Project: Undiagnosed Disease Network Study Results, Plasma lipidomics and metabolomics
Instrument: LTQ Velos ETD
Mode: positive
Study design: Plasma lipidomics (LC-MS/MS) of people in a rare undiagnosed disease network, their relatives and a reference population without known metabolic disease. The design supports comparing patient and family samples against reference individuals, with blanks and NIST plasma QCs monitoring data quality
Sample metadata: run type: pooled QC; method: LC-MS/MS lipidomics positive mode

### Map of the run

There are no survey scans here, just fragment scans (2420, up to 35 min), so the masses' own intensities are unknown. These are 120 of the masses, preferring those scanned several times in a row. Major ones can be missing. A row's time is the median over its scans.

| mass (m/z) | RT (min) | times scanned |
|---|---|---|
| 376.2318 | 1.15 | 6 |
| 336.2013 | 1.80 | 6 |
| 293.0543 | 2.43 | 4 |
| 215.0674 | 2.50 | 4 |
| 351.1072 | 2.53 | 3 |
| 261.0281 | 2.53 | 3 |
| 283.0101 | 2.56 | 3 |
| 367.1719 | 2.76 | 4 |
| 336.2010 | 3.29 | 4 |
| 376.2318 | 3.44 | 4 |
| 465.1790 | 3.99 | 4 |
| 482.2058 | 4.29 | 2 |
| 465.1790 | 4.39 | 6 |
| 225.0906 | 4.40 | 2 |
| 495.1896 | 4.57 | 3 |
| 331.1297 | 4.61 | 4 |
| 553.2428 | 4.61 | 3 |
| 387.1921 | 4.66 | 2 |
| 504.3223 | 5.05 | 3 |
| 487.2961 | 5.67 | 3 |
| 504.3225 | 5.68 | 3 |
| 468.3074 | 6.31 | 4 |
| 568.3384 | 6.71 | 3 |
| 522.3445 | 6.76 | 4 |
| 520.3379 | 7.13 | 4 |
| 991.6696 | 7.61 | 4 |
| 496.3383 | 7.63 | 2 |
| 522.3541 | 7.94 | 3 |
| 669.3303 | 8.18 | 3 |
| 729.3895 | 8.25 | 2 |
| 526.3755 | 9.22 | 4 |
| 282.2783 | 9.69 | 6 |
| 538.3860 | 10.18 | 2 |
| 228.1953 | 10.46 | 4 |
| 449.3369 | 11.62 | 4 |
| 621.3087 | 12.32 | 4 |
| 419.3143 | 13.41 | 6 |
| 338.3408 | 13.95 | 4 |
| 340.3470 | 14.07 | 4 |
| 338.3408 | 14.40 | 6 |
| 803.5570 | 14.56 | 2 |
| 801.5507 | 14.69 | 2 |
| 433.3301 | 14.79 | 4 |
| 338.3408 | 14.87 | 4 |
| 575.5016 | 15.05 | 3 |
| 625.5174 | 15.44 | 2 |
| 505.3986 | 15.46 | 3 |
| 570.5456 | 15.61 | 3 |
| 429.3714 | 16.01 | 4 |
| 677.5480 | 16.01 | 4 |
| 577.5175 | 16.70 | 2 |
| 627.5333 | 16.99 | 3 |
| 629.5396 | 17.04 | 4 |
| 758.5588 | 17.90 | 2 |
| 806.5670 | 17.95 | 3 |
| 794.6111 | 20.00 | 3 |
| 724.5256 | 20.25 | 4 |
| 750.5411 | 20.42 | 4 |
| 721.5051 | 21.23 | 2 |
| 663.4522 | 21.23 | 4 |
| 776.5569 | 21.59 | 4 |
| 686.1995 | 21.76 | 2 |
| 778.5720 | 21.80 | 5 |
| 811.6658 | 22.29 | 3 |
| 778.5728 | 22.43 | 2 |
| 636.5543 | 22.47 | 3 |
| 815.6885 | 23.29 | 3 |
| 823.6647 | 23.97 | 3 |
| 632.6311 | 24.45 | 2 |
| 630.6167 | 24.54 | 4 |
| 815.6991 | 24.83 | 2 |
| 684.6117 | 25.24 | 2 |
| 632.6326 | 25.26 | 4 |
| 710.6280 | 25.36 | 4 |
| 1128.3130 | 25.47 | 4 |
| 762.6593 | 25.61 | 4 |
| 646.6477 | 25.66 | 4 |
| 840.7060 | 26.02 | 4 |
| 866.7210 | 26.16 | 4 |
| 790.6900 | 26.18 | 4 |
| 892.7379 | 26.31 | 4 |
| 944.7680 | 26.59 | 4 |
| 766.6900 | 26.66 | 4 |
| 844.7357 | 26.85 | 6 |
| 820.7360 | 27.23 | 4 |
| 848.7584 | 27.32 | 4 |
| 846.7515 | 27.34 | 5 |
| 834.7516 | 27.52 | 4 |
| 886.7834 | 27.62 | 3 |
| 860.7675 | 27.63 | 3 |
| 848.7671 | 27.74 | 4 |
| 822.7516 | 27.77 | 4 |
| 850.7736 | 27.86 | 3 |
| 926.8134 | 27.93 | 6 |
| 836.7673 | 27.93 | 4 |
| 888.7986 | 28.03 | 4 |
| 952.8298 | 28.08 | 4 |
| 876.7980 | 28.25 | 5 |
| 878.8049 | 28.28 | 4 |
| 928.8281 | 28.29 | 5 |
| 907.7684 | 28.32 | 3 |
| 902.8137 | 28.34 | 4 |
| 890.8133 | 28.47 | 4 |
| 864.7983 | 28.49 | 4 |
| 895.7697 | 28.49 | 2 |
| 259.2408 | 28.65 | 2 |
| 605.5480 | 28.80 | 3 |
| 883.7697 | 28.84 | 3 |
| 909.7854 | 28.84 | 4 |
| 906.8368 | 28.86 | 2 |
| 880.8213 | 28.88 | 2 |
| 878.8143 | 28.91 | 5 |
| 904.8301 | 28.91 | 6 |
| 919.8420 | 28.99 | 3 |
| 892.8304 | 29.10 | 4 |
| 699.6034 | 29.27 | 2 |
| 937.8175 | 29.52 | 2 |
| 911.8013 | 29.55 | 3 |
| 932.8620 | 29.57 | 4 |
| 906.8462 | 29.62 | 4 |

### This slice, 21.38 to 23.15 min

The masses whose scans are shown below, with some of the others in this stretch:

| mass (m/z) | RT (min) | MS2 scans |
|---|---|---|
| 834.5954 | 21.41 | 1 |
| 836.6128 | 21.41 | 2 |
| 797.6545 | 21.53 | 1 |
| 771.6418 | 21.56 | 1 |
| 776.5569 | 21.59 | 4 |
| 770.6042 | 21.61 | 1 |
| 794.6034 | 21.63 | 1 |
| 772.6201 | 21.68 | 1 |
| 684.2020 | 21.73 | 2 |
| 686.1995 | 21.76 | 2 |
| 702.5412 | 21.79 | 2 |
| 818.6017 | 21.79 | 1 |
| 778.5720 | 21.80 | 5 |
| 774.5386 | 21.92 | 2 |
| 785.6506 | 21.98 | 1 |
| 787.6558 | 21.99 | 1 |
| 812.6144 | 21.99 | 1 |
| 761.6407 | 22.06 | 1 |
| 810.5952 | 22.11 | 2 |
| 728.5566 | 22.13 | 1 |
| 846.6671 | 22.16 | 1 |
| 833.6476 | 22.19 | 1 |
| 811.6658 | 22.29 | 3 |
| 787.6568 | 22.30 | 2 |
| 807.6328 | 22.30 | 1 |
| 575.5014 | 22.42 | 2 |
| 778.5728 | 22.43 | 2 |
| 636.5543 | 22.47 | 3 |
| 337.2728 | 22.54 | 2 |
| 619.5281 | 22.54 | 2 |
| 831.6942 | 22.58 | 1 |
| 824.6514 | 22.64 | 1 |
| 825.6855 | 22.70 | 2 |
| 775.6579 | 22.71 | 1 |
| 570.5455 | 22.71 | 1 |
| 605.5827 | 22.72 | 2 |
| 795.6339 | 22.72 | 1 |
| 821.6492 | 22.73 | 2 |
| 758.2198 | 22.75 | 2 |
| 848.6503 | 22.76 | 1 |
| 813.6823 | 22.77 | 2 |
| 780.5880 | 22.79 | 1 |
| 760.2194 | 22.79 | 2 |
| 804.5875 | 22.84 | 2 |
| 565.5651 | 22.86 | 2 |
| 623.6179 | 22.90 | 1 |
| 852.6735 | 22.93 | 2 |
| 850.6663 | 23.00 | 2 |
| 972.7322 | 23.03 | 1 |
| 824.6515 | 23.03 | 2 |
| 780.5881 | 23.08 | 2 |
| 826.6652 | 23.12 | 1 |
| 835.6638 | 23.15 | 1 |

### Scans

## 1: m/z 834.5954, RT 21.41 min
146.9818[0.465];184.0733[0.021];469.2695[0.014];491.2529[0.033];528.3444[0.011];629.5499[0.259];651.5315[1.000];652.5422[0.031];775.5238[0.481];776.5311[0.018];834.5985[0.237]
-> Ion formula probably C46H86NNaO8P+. (p = 0.59). Likely class: Glycerophospholipids.
Peak formulas, by exact mass:
- 146.9818 C2H5NaO4P+
- 629.5499 C41H73O4+
- 775.5238 C43H77NaO8P+
- 834.5985 C46H86NNaO8P+ precursor

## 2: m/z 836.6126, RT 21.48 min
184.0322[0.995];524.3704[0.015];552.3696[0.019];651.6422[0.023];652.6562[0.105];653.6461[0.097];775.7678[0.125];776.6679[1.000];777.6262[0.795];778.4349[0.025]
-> Ion formula probably C48H87NO8P+.

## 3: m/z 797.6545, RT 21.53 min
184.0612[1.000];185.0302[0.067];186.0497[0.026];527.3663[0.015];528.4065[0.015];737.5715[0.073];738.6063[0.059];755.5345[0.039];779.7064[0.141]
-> Tentatively the lipid SM 41:3;O2 (C46H89N2O6P, [M+H]+). This scan alone may not settle the call. (p = 0.62)

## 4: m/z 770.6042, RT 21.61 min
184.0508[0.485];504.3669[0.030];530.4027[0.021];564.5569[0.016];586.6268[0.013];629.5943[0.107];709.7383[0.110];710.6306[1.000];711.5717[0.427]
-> Ion formula probably C44H85NO7P+.

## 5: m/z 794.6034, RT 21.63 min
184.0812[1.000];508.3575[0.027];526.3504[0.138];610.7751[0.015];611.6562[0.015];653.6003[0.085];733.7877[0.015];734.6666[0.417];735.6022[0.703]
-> Ion formula probably C46H85NO7P+. This scan alone may not settle the call.

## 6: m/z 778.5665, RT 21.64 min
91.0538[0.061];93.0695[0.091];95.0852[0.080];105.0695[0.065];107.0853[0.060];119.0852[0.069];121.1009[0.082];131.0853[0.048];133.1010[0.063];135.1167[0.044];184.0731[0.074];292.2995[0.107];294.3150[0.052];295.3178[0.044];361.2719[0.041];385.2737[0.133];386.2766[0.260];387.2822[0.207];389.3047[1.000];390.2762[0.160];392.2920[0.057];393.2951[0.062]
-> Low-mass fragments fit 133.1010 C10H13+, 121.1009 C9H13+, 119.0852 C9H11+, 107.0853 C8H11+, 105.0695 C8H9+, 95.0852 C7H11+, 93.0695 C7H9+, 91.0538 C7H7+. No confident formula. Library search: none.

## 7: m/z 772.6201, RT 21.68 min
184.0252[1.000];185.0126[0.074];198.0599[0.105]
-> Ion formula probably C44H87NO7P+.

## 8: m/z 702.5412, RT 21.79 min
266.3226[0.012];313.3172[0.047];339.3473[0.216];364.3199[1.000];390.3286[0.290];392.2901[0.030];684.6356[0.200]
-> C39H77NO7P+; most likely C39H76NO7P as [M+H]+. No structure assigned. (p = 0.92). Likely class: Glycerophospholipids. This scan alone may not settle the call.
Peak formulas, by exact mass:
- 364.3199 C23H42NO2+

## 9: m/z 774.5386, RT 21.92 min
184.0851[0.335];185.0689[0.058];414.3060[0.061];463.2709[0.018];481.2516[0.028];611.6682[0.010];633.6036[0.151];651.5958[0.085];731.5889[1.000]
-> The ion is C43H78NNaO7P+. This ion alone may not settle the call. Much of the strong signal is not assigned to this ion.

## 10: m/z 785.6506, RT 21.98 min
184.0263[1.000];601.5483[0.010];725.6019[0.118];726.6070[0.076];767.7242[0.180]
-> Ion formula probably C45H90N2O6P+.

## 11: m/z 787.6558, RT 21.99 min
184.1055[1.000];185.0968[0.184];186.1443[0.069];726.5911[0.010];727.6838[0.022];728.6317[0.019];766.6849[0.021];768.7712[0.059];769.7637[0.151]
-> Ion formula probably C45H90N2O6P+. What was isolated is the M+2 isotope of that ion.

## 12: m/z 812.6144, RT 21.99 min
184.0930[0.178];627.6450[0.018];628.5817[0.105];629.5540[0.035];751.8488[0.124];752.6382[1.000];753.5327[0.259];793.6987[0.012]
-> Ion formula probably C46H87NO8P+.

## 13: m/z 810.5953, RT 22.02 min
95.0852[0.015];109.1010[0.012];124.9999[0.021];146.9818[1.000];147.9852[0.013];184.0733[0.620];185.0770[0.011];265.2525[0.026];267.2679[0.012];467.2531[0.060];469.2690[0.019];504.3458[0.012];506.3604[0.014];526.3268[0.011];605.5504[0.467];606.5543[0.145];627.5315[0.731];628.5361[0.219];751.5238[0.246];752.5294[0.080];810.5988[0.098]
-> The ion is C44H86NNaO8P+. This scan alone may not settle the call. (p = 0.91).
Peak formulas, by exact mass:
- 146.9818 C2H5NaO4P+
- 467.2531 C23H41NaO6P+
- 605.5504 C39H73O4+
- 751.5238 C41H77NaO8P+
- 810.5988 C44H86NNaO8P+ precursor

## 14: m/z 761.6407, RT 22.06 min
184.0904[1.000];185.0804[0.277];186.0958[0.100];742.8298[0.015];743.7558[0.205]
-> Ion formula probably C43H88N2O6P+. What was isolated is the M+2 isotope of that ion.

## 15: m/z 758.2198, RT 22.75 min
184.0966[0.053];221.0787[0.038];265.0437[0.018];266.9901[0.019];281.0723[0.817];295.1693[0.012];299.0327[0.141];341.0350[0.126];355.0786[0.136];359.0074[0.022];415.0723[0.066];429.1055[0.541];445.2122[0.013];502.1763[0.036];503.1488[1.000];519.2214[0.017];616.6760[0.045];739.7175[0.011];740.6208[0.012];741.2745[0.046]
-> Reads as siloxane background ion. This scan alone may not settle the call. (p = 0.93)

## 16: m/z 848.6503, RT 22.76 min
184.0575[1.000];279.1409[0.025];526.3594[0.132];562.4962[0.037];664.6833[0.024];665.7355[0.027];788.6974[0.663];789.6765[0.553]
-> Ion formula probably C50H91NO7P+. This scan alone may not settle the call.

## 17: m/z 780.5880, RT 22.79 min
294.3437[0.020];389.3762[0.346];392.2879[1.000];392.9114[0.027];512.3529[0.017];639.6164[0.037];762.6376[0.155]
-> Ion formula probably C45H83NO7P+. Much of the strong signal is not assigned to this ion.

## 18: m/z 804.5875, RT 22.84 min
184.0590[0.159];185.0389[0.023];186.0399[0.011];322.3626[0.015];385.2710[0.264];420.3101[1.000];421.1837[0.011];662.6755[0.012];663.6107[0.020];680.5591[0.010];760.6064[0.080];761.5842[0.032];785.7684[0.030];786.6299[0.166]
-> Ion formula probably C47H83NO7P+. (p = 0.62).
Peak formulas, by exact mass:
- 385.2710 C18H42O6P+
- 420.3101 C25H42NO4+

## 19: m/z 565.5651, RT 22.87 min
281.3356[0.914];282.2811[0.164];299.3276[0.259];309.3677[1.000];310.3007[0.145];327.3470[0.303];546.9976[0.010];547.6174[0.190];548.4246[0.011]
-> The ion is C36H73N2O2+. This scan alone may not settle the call. Much of the strong signal is not assigned to this ion.

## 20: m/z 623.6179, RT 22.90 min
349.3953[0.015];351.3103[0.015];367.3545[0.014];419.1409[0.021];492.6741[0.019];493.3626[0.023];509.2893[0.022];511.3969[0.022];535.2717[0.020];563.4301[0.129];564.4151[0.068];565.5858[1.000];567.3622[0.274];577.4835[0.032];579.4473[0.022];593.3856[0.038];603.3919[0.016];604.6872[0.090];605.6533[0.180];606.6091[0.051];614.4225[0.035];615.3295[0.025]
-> Reads as inorganic or metal-containing ion. This scan alone may not settle the call. (p = 0.78)

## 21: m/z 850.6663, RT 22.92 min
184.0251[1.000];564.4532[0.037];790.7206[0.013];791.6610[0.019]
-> Ion formula probably C50H93NO7P+. This scan alone may not settle the call.

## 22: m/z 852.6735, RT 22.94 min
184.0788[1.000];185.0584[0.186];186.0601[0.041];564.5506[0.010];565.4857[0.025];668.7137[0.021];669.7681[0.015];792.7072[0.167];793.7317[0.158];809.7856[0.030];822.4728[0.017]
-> Ion formula probably C50H93NO7P+. What was isolated is the M+2 isotope of that ion.

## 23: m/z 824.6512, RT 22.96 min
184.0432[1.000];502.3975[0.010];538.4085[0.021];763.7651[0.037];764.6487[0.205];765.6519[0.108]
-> Tentatively the lipid PC 40:2 (C48H92NO8P, [M+H-H2O]+). This scan alone may not settle the call. (p = 0.67).
Peak formulas, by exact mass:
- 765.6519 C47H90O5P+

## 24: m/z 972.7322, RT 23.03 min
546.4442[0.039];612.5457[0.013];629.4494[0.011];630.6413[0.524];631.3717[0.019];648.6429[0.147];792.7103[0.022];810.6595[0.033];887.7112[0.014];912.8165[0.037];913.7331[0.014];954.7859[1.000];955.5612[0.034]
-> Ion formula probably C54H102NO13+. This scan alone may not settle the call. Much of the strong signal is not assigned to this ion.

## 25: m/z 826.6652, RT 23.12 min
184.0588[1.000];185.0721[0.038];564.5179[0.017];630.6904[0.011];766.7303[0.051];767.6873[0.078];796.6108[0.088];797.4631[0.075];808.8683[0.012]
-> Ion formula probably C48H93NO7P+. This scan alone may not settle the call.

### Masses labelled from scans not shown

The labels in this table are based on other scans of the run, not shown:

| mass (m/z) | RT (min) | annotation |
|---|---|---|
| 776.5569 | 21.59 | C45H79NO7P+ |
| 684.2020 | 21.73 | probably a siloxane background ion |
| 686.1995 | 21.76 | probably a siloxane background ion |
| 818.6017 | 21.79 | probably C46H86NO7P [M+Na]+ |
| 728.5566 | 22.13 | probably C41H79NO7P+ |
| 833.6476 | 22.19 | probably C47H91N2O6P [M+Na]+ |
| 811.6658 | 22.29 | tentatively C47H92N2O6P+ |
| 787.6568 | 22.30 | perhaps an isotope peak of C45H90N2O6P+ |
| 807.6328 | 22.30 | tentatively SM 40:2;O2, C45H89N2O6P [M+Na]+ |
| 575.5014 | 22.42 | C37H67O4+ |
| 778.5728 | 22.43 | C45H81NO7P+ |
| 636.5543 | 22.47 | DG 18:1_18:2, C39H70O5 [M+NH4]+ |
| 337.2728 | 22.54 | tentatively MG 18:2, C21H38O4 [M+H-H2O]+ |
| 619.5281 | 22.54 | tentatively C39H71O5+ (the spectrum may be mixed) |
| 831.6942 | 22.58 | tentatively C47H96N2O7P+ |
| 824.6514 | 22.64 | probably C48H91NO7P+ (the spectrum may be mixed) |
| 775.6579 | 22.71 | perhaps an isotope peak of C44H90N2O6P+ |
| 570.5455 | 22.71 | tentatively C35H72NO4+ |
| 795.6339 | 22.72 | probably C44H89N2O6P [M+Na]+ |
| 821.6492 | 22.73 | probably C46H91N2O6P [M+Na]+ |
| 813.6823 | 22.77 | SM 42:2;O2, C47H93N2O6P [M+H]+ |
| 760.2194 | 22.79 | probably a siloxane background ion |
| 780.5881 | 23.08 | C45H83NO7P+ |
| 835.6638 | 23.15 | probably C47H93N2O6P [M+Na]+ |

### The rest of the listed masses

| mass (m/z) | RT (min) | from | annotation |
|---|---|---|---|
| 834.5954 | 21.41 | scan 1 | tentatively C46H86NNaO8P+ |
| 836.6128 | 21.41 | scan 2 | tentatively C48H87NO8P+ |
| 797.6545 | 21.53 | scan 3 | tentatively SM 41:3;O2, C46H89N2O6P [M+H]+ |
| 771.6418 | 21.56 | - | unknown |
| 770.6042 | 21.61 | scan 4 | tentatively C44H85NO7P+ |
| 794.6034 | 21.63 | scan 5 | tentatively C46H85NO7P+ |
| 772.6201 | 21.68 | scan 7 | tentatively C44H87NO7P+ |
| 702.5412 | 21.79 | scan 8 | probably C39H76NO7P [M+H]+ |
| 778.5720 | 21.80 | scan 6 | unknown |
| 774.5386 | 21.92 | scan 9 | probably C43H78NNaO7P+ (the spectrum may be mixed) |
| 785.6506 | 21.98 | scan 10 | tentatively C45H90N2O6P+ |
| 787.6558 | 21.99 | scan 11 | perhaps an isotope peak of C45H90N2O6P+ |
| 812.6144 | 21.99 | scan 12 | tentatively C46H87NO8P+ |
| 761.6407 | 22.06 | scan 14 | perhaps an isotope peak of C43H88N2O6P+ |
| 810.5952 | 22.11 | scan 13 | probably C44H86NNaO8P+ |
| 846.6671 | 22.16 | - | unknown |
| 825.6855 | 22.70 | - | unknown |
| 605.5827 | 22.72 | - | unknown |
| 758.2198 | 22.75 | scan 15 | probably a siloxane background ion |
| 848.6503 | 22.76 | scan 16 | tentatively C50H91NO7P+ |
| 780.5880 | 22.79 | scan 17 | tentatively C45H83NO7P+ (the spectrum may be mixed) |
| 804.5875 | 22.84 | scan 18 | tentatively C47H83NO7P+ |
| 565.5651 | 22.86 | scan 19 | probably C36H73N2O2+ (the spectrum may be mixed) |
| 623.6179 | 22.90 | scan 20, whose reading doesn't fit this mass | unknown |
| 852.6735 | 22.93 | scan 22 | perhaps an isotope peak of C50H93NO7P+ |
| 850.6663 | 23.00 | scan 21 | tentatively C50H93NO7P+ |
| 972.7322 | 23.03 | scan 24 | tentatively C54H102NO13+ (the spectrum may be mixed) |
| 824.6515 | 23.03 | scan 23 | tentatively PC 40:2, C48H92NO8P [M+H-H2O]+ |
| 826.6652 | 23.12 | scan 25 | tentatively C48H93NO7P+ |